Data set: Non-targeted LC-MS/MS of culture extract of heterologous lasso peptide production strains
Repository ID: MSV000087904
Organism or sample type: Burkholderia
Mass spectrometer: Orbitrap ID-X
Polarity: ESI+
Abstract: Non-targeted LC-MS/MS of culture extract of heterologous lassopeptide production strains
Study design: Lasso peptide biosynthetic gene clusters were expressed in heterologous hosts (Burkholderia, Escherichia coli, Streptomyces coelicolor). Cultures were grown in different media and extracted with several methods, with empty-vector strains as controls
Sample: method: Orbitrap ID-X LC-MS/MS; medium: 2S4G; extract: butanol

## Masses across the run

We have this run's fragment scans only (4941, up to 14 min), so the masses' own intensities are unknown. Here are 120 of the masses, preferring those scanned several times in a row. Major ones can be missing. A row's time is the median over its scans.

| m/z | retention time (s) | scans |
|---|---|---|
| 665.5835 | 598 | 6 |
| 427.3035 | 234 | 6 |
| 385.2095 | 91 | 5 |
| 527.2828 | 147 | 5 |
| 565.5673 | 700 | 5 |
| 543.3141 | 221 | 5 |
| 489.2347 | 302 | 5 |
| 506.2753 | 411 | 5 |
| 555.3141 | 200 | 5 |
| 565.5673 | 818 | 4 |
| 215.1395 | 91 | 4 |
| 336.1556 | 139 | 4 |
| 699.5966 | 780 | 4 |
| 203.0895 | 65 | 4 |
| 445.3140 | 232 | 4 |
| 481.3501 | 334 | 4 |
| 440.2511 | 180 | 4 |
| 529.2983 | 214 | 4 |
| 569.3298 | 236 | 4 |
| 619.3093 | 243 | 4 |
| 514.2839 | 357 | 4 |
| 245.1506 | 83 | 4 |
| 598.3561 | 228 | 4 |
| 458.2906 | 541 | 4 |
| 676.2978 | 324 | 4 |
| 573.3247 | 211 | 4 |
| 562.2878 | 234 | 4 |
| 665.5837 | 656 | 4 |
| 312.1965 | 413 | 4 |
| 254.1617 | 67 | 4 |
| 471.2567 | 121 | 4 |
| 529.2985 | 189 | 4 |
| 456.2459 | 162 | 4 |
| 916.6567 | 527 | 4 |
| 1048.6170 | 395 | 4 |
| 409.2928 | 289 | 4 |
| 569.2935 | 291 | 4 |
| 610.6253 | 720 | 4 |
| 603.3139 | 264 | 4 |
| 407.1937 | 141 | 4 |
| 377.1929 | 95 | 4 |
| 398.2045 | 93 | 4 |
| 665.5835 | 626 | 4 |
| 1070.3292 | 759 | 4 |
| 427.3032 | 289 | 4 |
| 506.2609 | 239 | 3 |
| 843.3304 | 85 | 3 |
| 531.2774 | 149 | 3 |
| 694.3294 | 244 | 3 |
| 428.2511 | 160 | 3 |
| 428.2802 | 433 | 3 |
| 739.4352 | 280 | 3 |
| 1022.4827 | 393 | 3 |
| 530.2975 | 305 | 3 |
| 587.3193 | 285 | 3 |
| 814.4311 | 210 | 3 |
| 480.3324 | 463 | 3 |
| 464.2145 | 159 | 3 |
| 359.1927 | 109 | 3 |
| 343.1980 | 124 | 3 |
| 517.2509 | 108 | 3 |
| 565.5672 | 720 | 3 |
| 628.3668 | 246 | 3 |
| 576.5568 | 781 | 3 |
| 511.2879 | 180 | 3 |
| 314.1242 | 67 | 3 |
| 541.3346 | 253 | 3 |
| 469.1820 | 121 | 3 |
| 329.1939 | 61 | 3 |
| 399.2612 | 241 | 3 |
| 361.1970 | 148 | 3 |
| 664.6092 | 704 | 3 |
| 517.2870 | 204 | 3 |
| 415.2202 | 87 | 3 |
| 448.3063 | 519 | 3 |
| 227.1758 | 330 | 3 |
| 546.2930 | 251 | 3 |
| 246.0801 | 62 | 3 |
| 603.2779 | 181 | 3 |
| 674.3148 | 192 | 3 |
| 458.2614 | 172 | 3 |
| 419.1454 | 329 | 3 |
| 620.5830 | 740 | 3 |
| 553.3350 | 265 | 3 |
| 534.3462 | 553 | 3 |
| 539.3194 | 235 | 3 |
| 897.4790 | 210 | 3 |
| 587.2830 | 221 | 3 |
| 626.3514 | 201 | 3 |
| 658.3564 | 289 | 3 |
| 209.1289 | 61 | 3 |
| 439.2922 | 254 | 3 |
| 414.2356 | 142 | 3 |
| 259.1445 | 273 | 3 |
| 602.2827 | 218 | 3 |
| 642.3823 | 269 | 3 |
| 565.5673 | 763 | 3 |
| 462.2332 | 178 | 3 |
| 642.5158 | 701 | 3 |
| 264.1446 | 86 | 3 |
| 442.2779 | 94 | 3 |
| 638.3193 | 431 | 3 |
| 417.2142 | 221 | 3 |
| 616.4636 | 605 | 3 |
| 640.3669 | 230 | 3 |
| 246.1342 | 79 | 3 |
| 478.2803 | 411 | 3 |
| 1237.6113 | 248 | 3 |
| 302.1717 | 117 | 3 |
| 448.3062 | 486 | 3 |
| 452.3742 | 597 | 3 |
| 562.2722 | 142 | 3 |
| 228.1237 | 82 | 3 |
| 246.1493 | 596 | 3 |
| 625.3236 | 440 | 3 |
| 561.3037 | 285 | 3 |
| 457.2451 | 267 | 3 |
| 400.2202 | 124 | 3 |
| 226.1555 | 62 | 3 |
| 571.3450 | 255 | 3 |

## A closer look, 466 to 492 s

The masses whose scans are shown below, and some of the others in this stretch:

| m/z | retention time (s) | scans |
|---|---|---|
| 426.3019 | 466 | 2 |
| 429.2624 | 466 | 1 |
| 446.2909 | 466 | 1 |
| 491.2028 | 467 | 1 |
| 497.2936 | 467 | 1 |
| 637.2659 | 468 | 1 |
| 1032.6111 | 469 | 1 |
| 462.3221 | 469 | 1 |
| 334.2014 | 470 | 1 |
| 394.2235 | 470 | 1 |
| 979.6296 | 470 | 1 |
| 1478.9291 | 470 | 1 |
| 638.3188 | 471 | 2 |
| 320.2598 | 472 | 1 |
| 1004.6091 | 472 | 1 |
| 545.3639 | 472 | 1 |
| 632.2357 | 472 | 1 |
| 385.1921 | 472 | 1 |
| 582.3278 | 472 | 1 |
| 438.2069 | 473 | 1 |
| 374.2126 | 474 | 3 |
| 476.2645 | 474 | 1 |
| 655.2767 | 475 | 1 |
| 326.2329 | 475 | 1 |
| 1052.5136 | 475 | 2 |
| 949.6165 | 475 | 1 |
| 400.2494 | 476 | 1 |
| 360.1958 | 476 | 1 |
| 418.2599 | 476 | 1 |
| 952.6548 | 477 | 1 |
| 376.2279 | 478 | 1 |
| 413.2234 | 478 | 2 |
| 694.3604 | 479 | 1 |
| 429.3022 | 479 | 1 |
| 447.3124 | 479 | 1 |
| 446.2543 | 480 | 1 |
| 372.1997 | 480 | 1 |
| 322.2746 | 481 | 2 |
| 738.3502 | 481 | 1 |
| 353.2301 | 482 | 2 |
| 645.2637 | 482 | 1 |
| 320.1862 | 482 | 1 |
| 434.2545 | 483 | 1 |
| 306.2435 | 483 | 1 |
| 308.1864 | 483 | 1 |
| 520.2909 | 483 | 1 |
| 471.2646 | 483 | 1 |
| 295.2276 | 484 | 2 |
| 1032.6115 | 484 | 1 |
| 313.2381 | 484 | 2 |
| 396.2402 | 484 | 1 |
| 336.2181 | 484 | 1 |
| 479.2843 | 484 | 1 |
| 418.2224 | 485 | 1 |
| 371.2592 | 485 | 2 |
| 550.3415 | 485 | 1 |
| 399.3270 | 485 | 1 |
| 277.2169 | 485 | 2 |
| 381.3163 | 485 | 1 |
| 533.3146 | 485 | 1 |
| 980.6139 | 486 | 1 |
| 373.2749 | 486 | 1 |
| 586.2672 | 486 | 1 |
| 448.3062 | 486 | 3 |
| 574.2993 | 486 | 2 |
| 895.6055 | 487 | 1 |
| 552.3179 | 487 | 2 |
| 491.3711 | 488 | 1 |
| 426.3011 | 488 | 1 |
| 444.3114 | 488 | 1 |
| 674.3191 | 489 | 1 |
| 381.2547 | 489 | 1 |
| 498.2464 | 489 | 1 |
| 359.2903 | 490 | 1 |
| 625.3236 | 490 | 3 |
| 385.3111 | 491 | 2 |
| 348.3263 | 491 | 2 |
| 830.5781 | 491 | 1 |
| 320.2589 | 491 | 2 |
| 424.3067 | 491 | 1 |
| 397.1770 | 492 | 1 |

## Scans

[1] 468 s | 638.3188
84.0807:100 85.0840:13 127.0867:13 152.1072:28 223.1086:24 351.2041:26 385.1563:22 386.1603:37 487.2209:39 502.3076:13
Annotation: Ion C33H44N5O8+, likely [M+H]+ of C33H43N5O8; structure open. This scan alone may not settle the call. (p = 0.78).
Annotated peaks: 502.3076 C31H40N3O3+ | 385.1563 C24H21N2O3+ | 223.1086 C11H15N2O3+ | 152.1072 C9H14NO+ | 127.0867 C6H11N2O+ | 84.0807 C5H10N+

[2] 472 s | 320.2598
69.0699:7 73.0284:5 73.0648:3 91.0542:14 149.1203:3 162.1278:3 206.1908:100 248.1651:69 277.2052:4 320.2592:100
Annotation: Ion formula probably C20H34NO2+. (p = 0.59).
Annotated peaks: 320.2592 C20H34NO2+ (precursor) | 248.1651 C15H22NO2+ (loss of C5H12) | 206.1908 C14H24N+ | 91.0542 C7H7+ | 73.0284 C3H5O2+ | 69.0699 C5H9+

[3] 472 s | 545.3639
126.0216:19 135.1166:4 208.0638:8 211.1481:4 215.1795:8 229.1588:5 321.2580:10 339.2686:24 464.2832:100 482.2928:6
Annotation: Ion C28H53N2O6S+, likely [M+NH4]+ of C28H49NO6S; structure open. (p = 0.90). Likely class: Steroids and steroid derivatives.
Annotated peaks: 482.2928 C26H44NO5S+ | 464.2832 C26H42NO4S+ | 321.2580 C16H37N2O2S+ | 229.1588 C16H21O+ | 215.1795 C16H23+ | 211.1481 C16H19+ | 208.0638 C7H14NO4S+ | 135.1166 C10H15+ | 126.0216 C2H8NO3S+
Candidates for C28H49NO6S [M+NH4]+, with the chance of each: 0.07 CCOC1CCC2(C)C(C1)CC(O)C1C2CCC2(C)C(C(C)CCC(=O)NCCS(=O)(=O)O)CCC12 | 0.06 CCOC1CC2CC(O)CCC2(C)C2CCC3(C)C(C(C)CCC(=O)NCCS(=O)(=O)O)CCC3C12 | 0.05 CCOS(=O)(=O)CCNC(=O)CCC(C)C1CCC2C3C(O)CC4CC(O)CCC4(C)C3CCC12C | 0.03 COC1CCC2(C)C(C1)CC(OC)C1C2CCC2(C)C(C(C)CCC(=O)NCCS(=O)(=O)O)CCC12 | 0.79 not listed

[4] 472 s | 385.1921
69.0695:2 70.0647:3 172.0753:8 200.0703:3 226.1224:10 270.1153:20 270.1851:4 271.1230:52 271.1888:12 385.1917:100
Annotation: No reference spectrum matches. Formula candidates: C17H29N4O4S+, score 0.10. Small ions: 70.0647 C4H8N+.

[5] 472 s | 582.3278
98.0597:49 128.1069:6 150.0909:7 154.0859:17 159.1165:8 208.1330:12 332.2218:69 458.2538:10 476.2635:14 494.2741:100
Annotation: Ion C30H48NO10+, likely [M+H]+ of C30H47NO10; structure open. (p = 0.71).
Annotated peaks: 494.2741 C26H40NO8+ (loss of C4H8O2) | 476.2635 C26H38NO7+ | 332.2218 C20H30NO3+ | 208.1330 C12H18NO2+ | 159.1165 C12H15+ | 154.0859 C8H12NO2+ | 150.0909 C9H12NO+ | 128.1069 C7H14NO+ | 98.0597 C5H8NO+

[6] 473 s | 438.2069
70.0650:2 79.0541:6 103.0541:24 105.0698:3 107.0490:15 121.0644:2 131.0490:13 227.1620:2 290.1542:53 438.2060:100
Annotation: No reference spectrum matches. Formula candidates: C29H28NO3+, score 0.82. Top candidate: [M+H]+ of C29H27NO3. If C29H28NO3+: fragments: 290.1542 C20H20NO+, 131.0490 C9H7O+, 107.0490 C7H7O+, 105.0698 C8H9+, 103.0541 C8H7+, 79.0541 C6H7+, 70.0650 C4H8N+.

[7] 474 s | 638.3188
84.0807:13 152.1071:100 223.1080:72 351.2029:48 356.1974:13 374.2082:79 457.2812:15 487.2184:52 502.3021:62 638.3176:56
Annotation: Ion C33H44N5O8+, likely [M+H]+ of C33H43N5O8; structure open. (p = 0.83).
Annotated peaks: 638.3176 C33H44N5O8+ (precursor) | 502.3021 C26H40N5O5+ | 487.2184 C24H31N4O7+ | 374.2082 C20H28N3O4+ | 356.1974 C20H26N3O3+ | 223.1080 C11H15N2O3+ | 152.1071 C9H14NO+ | 84.0807 C5H10N+

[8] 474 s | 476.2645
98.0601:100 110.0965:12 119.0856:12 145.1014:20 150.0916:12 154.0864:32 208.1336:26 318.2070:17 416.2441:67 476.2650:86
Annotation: Ion C26H38NO7+, likely [M+H]+ of C26H37NO7; structure open. (p = 0.73).
Annotated peaks: 476.2650 C26H38NO7+ (precursor) | 416.2441 C24H34NO5+ (loss of C2H4O2) | 318.2070 C19H28NO3+ | 208.1336 C12H18NO2+ | 154.0864 C8H12NO2+ | 150.0916 C9H12NO+ | 145.1014 C11H13+ | 119.0856 C9H11+ | 110.0965 C7H12N+ | 98.0601 C5H8NO+

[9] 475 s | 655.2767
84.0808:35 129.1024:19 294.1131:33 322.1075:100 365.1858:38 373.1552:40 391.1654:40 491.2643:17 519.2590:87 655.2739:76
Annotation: Ion formula probably C36H39N4O8+. (p = 0.63).
Annotated peaks: 655.2739 C36H39N4O8+ (precursor) | 519.2590 C29H35N4O5+ | 491.2643 C28H35N4O4+ | 391.1654 C23H23N2O4+ | 373.1552 C23H21N2O3+ | 365.1858 C22H25N2O3+ | 322.1075 C19H16NO4+ | 294.1131 C18H16NO3+ | 129.1024 C6H13N2O+ | 84.0808 C5H10N+

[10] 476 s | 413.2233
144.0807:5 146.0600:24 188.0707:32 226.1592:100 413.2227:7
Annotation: Ion C27H29N2O2+, likely [M+H]+ of C27H28N2O2; structure open. (p = 0.71).
Annotated peaks: 413.2227 C27H29N2O2+ (precursor) | 226.1592 C16H20N+ | 188.0707 C11H10NO2+ | 146.0600 C9H8NO+ | 144.0807 C10H10N+
Candidates for C27H28N2O2 [M+H]+, with the chance of each: 0.16 O=C(O)C(Cc1c[nH]c2ccccc12)NCCCC(c1ccccc1)c1ccccc1 (in silico) | 0.84 not listed

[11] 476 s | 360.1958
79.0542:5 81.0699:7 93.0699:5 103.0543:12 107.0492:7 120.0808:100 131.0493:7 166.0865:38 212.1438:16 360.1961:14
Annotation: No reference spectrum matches. Formula candidates: C24H26NO2+, score 0.77; C16H30N3O4S+, score 0.09. If C24H26NO2+: assigned ions: 212.1438 C15H18N+, 166.0865 C9H12NO2+, 131.0493 C9H7O+, 120.0808 C8H10N+, 107.0492 C7H7O+, 103.0543 C8H7+, 93.0699 C7H9+, 81.0699 C6H9+, 79.0542 C6H7+.

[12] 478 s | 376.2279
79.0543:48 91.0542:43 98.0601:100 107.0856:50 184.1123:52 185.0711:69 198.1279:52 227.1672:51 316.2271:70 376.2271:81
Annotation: Ion C25H30NO2+, likely [M+H]+ of C25H29NO2; structure open. This scan alone may not settle the call. (p = 0.72).
Annotated peaks: 376.2271 C25H30NO2+ (precursor) | 227.1672 C16H21N+• | 198.1279 C14H16N+ | 184.1123 C13H14N+ | 107.0856 C8H11+ | 98.0601 C5H8NO+ | 91.0542 C7H7+ | 79.0543 C6H7+

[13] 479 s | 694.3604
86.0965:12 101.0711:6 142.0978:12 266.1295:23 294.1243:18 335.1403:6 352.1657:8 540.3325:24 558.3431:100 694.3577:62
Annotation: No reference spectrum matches. No formula scored well. Small ions: 142.0978 C6H12N3O+, 101.0711 C4H9N2O+, 86.0965 C5H12N+.

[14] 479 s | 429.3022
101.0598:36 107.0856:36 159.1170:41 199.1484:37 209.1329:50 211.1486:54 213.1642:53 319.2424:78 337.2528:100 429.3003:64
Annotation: Ion C27H41O4+, likely [M+H-2H2O]+ of C27H44O6; structure open. (p = 0.83). Likely class: Steroids and steroid derivatives.
Annotated peaks: 429.3003 C27H41O4+ (precursor) | 337.2528 C24H33O+ (loss of C3H8O3) | 319.2424 C24H31+ | 213.1642 C16H21+ | 211.1486 C16H19+ | 209.1329 C16H17+ | 199.1484 C15H19+ | 159.1170 C12H15+ | 107.0856 C8H11+ | 101.0598 C5H9O2+

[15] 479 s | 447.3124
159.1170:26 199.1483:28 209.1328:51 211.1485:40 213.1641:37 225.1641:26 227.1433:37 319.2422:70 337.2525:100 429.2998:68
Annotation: Elutes with scan 14, and together they fit one molecule, C27H44O6, as [M+H-2H2O]+ there and [M+H-H2O]+ here. The ion is then C27H43O5+.
Annotated peaks: 429.2998 C27H41O4+ (loss of H2O) | 337.2525 C24H33O+ | 319.2422 C24H31+ | 227.1433 C16H19O+ | 225.1641 C17H21+ | 213.1641 C16H21+ | 211.1485 C16H19+ | 209.1328 C16H17+ | 199.1483 C15H19+ | 159.1170 C12H15+
Candidates for C27H46O7 [M+H-2H2O]+, with the chance of each: 0.11 CC(CCC(=O)OCC(O)CO)C1CCC2C3C(O)CC4CC(O)CCC4(C)C3CC(O)C12C (in silico) | 0.03 CC(CCC(=O)OC(CO)CO)C1CCC2C3C(O)CC4CC(O)CCC4(C)C3CC(O)C12C (in silico) | 0.86 not listed

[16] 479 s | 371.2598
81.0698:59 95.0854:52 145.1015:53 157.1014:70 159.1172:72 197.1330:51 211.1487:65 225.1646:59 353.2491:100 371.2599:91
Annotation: Ion C24H35O3+, likely [M+H-2H2O]+ of C24H38O5; structure open. (p = 0.76). Likely class: Steroids and steroid derivatives.
Annotated peaks: 371.2599 C24H35O3+ (precursor) | 225.1646 C17H21+ | 211.1487 C16H19+ | 197.1330 C15H17+ | 159.1172 C12H15+ | 157.1014 C12H13+ | 145.1015 C11H13+ | 95.0854 C7H11+ | 81.0698 C6H9+
Candidates for C24H38O5 [M+H-2H2O]+, with the chance of each: 0.12 CC(CCC(=O)O)C1CCC2C3C(=CC(O)C12C)C1(C)CCC(O)CC1CC3O | 0.10 CC(CCC(=O)O)C1CCC2C3C(=O)C(O)C4CC(O)CCC4(C)C3CCC12C | 0.03 CC(CCC(=O)O)C1CCC2C3C(O)C=C4CC(O)CCC4(C)C3C(O)CC12C | 0.75 not listed

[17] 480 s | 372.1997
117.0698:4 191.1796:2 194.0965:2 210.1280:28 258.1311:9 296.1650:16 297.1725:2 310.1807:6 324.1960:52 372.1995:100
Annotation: Ion formula probably C22H30NO2S+. (p = 0.59).
Annotated peaks: 372.1995 C22H30NO2S+ (precursor) | 324.1960 C21H26NO2+ (loss of CH4S) | 310.1807 C20H24NO2+ (loss of C2H6S) | 296.1650 C19H22NO2+ (loss of C3H8S) | 258.1311 C16H20NS+ | 210.1280 C15H16N+ | 117.0698 C9H9+

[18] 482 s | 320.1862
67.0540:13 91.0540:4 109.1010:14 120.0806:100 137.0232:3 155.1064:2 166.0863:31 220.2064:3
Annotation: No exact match. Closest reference: 3-hydroxynonanoyl phenylalanine, CCCCCCC(O)CC(=O)NC(Cc1ccccc1)C(=O)O ([M+H]+ 322.2013), shifted by -2.0157 (-H2). Ion C18H26NO4+, neutral C18H25NO4. Most simply two fewer hydrogens (one more ring or double bond), position undetermined. The formula is firmer than the structure.
Annotated peaks: 166.0863 C9H12NO2+ | 120.0806 C8H10N+ | 109.1010 C8H13+ | 91.0540 C7H7+ | 67.0540 C5H7+

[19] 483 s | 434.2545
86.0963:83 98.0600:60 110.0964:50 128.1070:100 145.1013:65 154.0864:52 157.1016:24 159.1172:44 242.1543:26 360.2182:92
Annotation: The ion is C24H36NO6+. (p = 0.95).
Annotated peaks: 360.2182 C21H30NO4+ (loss of C3H6O2) | 242.1543 C16H20NO+ | 159.1172 C12H15+ | 157.1016 C12H13+ | 154.0864 C8H12NO2+ | 145.1013 C11H13+ | 128.1070 C7H14NO+ | 110.0964 C7H12N+ | 98.0600 C5H8NO+ | 86.0963 C5H12N+

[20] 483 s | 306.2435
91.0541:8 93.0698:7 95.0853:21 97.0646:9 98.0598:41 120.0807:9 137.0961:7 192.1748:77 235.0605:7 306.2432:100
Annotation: The ion is C19H32NO2+. (p = 0.94).
Annotated peaks: 306.2432 C19H32NO2+ (precursor) | 192.1748 C13H22N+ | 137.0961 C9H13O+ | 120.0807 C8H10N+ | 98.0598 C5H8NO+ | 97.0646 C6H9O+ | 95.0853 C7H11+ | 93.0698 C7H9+ | 91.0541 C7H7+

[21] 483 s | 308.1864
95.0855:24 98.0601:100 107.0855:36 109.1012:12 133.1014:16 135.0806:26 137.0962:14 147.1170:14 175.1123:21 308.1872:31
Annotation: The ion is C17H26NO4+. (p = 1.00).
Annotated peaks: 308.1872 C17H26NO4+ (precursor) | 175.1123 C12H15O+ | 147.1170 C11H15+ | 137.0962 C9H13O+ | 135.0806 C9H11O+ | 133.1014 C10H13+ | 109.1012 C8H13+ | 107.0855 C8H11+ | 98.0601 C5H8NO+ | 95.0855 C7H11+

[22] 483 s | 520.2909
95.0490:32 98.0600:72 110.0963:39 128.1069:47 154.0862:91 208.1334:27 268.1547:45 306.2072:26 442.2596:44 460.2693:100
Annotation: Ion C28H42NO8+, likely [M+H]+ of C28H41NO8; structure open. (p = 0.86).
Annotated peaks: 460.2693 C26H38NO6+ (loss of C2H4O2) | 442.2596 C26H36NO5+ (loss of C2H6O3) | 306.2072 C18H28NO3+ | 268.1547 C14H22NO4+ | 208.1334 C12H18NO2+ | 154.0862 C8H12NO2+ | 128.1069 C7H14NO+ | 110.0963 C7H12N+ | 98.0600 C5H8NO+ | 95.0490 C6H7O+
Candidates, with the chance of each: 0.20 Thailanstatin D, CC(=O)OC(C)C=CC(=O)NC1CC(C)C(CC=C(C)C=CC2CC3(CO3)CC(CC(=O)O)O2)OC1C as [M+H]+ | 0.04 CC(=O)OC(C)C=CC(=O)NC1CC(C)C(CC=C(C)C=CC2OC(CC(=O)O)CC(CO)C2O)OC1C as [M+H-H2O]+ | 0.04 CC(=O)OC(C)C=CC(=O)NC1CC(C)C(CC=C(C)C=CC2OC(CC=O)CC3(CO3)C2O)OC1C as [M+H]+ | 0.72 not listed

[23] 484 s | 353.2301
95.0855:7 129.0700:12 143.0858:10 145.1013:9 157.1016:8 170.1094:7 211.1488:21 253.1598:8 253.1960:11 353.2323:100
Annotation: Ion formula probably C20H33O5+. (p = 0.72).
Annotated peaks: 353.2323 C20H33O5+ (precursor) | 253.1960 C19H25+ | 253.1598 C18H21O+ | 170.1094 C13H14+• | 157.1016 C12H13+ | 145.1013 C11H13+ | 143.0858 C11H11+ | 129.0700 C10H9+ | 95.0855 C7H11+

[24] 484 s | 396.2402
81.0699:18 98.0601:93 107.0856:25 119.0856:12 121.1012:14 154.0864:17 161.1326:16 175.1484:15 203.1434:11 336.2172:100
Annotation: Formula C22H29N5O2 ([M+H]+), rings plus double bonds: 11. No structure assigned.
Annotated peaks: 336.2172 C20H26N5+ (loss of C2H4O2) | 203.1434 C14H19O+ | 175.1484 C13H19+ | 161.1326 C12H17+ | 154.0864 C8H12NO2+ | 121.1012 C9H13+ | 119.0856 C9H11+ | 107.0856 C8H11+ | 98.0601 C5H8NO+ | 81.0699 C6H9+

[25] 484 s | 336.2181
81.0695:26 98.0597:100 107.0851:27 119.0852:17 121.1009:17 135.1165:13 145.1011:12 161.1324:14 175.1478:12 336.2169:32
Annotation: Ion C19H30NO4+, likely [M+H]+ of C19H29NO4; structure open. (p = 0.78).
Annotated peaks: 336.2169 C19H30NO4+ (precursor) | 175.1478 C13H19+ | 161.1324 C12H17+ | 145.1011 C11H13+ | 135.1165 C10H15+ | 121.1009 C9H13+ | 119.0852 C9H11+ | 107.0851 C8H11+ | 98.0597 C5H8NO+ | 81.0695 C6H9+

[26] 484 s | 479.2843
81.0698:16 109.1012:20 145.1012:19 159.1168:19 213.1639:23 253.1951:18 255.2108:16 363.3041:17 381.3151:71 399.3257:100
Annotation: Ion C27H43O5S+, likely [M+H-2H2O]+ of C27H46O7S; structure open. (p = 0.82). Likely class: Steroids and steroid derivatives.
Annotated peaks: 399.3257 C27H43O2+ (loss of SO3) | 381.3151 C27H41O+ (loss of H2O4S) | 255.2108 C19H27+ | 253.1951 C19H25+ | 213.1639 C16H21+ | 159.1168 C12H15+ | 145.1012 C11H13+ | 109.1012 C8H13+ | 81.0698 C6H9+

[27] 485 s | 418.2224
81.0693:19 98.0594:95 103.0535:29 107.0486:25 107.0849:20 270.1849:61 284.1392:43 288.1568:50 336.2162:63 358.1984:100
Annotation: Comes out with scan 24, and together they fit one molecule, C22H29N5O2, as [M+H]+ there and [M+Na]+ here. From this scan alone: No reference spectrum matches. No formula scored well. Small ions: 81.0693 C6H9+.

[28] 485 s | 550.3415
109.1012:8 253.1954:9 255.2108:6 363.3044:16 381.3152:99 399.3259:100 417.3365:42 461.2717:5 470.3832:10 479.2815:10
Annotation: Ion C27H52NO8S+, likely [M+NH4]+ of C27H48O8S; structure open.

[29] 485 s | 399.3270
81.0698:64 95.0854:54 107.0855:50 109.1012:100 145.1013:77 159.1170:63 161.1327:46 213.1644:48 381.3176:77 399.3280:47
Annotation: The ion is C27H43O2+. (p = 1.00).
Annotated peaks: 399.3280 C27H43O2+ (precursor) | 213.1644 C16H21+ | 161.1327 C12H17+ | 159.1170 C12H15+ | 145.1013 C11H13+ | 109.1012 C8H13+ | 107.0855 C8H11+ | 95.0854 C7H11+ | 81.0698 C6H9+

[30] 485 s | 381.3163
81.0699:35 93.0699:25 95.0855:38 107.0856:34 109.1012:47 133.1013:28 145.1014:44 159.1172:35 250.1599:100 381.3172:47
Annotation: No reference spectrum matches. No formula scored well. Small ions: 159.1172 C12H15+, 145.1014 C11H13+, 133.1013 C10H13+, 109.1012 C8H13+, 107.0856 C8H11+, 95.0855 C7H11+, 93.0699 C7H9+, 81.0699 C6H9+.

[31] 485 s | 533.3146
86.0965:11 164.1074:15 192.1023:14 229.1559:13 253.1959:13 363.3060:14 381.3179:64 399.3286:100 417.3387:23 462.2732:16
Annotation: Appears at about the same time as scan 28, and the two masses fit one molecule, C27H48O8S, as [M+NH4]+ there and [M+H]+ here. Without that clue: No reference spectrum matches. No formula scored well. Small ions: 164.1074 C10H14NO+, 86.0965 C5H12N+.

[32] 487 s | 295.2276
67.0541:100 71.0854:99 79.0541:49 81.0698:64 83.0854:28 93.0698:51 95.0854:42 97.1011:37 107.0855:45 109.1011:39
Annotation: The ion is C18H31O3+. (p = 1.00).
Annotated peaks: 109.1011 C8H13+ | 107.0855 C8H11+ | 97.1011 C7H13+ | 95.0854 C7H11+ | 93.0698 C7H9+ | 83.0854 C6H11+ | 81.0698 C6H9+ | 79.0541 C6H7+ | 71.0854 C5H11+ | 67.0541 C5H7+

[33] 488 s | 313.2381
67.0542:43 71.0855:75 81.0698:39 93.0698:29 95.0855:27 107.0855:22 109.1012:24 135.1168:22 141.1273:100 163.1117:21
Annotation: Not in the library, but it fragments like FA 18:3;O offset by +18.0106 = +H2O. That gives C18H33O4+. Most simply water added: a hydrated form, or a less dehydrated ion of the same compound, position undetermined. The link is tentative.
Annotated peaks: 163.1117 C11H15O+ | 141.1273 C9H17O+ | 135.1168 C10H15+ | 109.1012 C8H13+ | 107.0855 C8H11+ | 95.0855 C7H11+ | 93.0698 C7H9+ | 81.0698 C6H9+ | 71.0855 C5H11+ | 67.0542 C5H7+

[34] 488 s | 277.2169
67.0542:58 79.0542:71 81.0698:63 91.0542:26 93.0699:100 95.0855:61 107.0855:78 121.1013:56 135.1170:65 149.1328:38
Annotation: The ion is C18H29O2+. (p = 1.00).
Annotated peaks: 149.1328 C11H17+ | 135.1170 C10H15+ | 121.1013 C9H13+ | 107.0855 C8H11+ | 95.0855 C7H11+ | 93.0699 C7H9+ | 91.0542 C7H7+ | 81.0698 C6H9+ | 79.0542 C6H7+ | 67.0542 C5H7+

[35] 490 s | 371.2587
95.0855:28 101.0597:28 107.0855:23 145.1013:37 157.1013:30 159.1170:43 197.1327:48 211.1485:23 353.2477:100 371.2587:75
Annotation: The ion is C24H35O3+. May be an in-source fragment. (p = 1.00).
Annotated peaks: 371.2587 C24H35O3+ (precursor) | 353.2477 C24H33O2+ (loss of H2O) | 211.1485 C16H19+ | 197.1327 C15H17+ | 159.1170 C12H15+ | 157.1013 C12H13+ | 145.1013 C11H13+ | 107.0855 C8H11+ | 101.0597 C5H9O2+ | 95.0855 C7H11+

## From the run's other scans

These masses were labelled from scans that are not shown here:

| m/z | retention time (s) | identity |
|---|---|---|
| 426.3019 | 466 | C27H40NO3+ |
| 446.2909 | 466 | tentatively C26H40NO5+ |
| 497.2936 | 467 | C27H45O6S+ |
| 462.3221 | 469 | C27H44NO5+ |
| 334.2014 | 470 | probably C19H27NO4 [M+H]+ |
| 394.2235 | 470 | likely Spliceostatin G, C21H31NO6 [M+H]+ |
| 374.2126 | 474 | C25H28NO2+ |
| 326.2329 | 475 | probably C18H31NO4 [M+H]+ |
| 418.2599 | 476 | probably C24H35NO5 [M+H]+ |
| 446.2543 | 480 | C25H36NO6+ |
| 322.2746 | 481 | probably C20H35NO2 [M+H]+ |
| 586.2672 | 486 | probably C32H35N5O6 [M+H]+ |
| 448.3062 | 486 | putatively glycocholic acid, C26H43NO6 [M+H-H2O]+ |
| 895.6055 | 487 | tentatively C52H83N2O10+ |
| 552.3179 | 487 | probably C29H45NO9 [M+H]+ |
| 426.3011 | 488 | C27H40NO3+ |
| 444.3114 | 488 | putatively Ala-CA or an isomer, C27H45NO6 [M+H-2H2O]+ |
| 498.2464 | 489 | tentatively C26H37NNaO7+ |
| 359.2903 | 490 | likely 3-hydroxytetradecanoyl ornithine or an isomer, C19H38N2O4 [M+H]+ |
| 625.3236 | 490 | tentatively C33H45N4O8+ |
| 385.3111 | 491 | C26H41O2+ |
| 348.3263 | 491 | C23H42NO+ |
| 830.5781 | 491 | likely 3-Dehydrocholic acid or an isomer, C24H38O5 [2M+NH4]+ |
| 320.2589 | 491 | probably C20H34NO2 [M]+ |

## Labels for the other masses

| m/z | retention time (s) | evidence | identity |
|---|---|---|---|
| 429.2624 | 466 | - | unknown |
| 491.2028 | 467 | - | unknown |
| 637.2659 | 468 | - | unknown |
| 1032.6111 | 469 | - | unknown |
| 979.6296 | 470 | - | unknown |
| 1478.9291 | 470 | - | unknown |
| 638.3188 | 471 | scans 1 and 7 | probably C33H43N5O8 [M+H]+ |
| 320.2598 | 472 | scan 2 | tentatively C20H34NO2+ |
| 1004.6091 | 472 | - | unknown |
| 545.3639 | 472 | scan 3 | probably C28H49NO6S [M+NH4]+ |
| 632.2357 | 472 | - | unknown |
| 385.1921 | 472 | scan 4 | unknown |
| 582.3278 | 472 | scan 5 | probably C30H47NO10 [M+H]+ |
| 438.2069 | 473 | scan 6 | unknown |
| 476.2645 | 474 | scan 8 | probably C26H37NO7 [M+H]+ |
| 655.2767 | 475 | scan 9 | tentatively C36H39N4O8+ |
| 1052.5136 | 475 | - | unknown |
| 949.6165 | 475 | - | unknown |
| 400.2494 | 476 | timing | probably [M+H-H2O]+ of the molecule that gives 418.2599 (C24H35NO5) |
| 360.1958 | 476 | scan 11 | unknown |
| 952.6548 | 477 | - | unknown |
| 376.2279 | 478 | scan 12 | probably C25H29NO2 [M+H]+ |
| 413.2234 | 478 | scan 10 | probably C27H28N2O2 [M+H]+ |
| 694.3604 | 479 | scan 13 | unknown |
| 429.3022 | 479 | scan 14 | probably C27H44O6 [M+H-2H2O]+ |
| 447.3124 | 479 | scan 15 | probably C27H46O7 [M+H-2H2O]+ |
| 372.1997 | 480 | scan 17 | tentatively C22H30NO2S+ |
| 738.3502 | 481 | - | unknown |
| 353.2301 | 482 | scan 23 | tentatively C20H33O5+ |
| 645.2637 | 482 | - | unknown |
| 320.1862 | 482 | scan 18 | probably C18H25NO4 [M+H]+ |
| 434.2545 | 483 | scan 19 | C24H36NO6+ |
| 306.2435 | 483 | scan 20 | C19H32NO2+ |
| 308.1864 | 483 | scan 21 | C17H26NO4+ |
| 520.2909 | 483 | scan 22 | probably C28H41NO8 [M+H]+ |
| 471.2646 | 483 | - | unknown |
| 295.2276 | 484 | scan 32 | C18H31O3+ |
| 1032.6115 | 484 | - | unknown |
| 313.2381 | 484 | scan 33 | C18H33O4+ |
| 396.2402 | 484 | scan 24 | probably C22H29N5O2 [M+H]+ |
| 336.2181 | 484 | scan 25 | probably C19H29NO4 [M+H]+ |
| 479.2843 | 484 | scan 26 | probably C27H46O7S [M+H-2H2O]+ |
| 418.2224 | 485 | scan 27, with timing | probably [M+Na]+ of the molecule that gives 396.2402 (C22H29N5O2) |
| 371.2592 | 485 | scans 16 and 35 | probably C24H38O5 [M+H-2H2O]+ |
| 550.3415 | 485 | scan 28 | probably C27H48O8S [M+NH4]+ |
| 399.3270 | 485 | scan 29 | C27H43O2+ |
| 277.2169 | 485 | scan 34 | C18H29O2+ |
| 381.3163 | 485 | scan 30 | unknown |
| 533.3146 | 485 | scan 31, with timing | probably [M+H]+ of the molecule that gives 550.3415 (C27H48O8S) |
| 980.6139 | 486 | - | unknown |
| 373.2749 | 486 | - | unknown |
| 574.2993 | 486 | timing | probably [M+Na]+ of the molecule that gives 552.3179 (C29H45NO9) |
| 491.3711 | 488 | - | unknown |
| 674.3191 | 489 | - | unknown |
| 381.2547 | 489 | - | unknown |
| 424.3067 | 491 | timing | probably [M+NH4]+ of the molecule that gives 830.5781 (likely 3-Dehydrocholic acid or an isomer) |
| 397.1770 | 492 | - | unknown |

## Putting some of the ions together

- At 476 s, 2 masses probably come from one molecule, C24H35NO5: 418.2599 [M+H]+ and 400.2494 [M+H-H2O]+.
- At 484 s, 2 masses probably come from one molecule, C22H29N5O2: 396.2402 [M+H]+ and 418.2224 [M+Na]+.
- At 485 s, 2 masses probably come from one molecule, C27H48O8S: 550.3415 [M+NH4]+ and 533.3146 [M+H]+.
- At 487 s, 2 masses probably come from one molecule, C29H45NO9: 552.3179 [M+H]+ and 574.2993 [M+Na]+.
- At 491 s, 2 masses probably come from one molecule, likely 3-Dehydrocholic acid or an isomer (C24H38O5): 830.5781 [2M+NH4]+ and 424.3067 [M+NH4]+.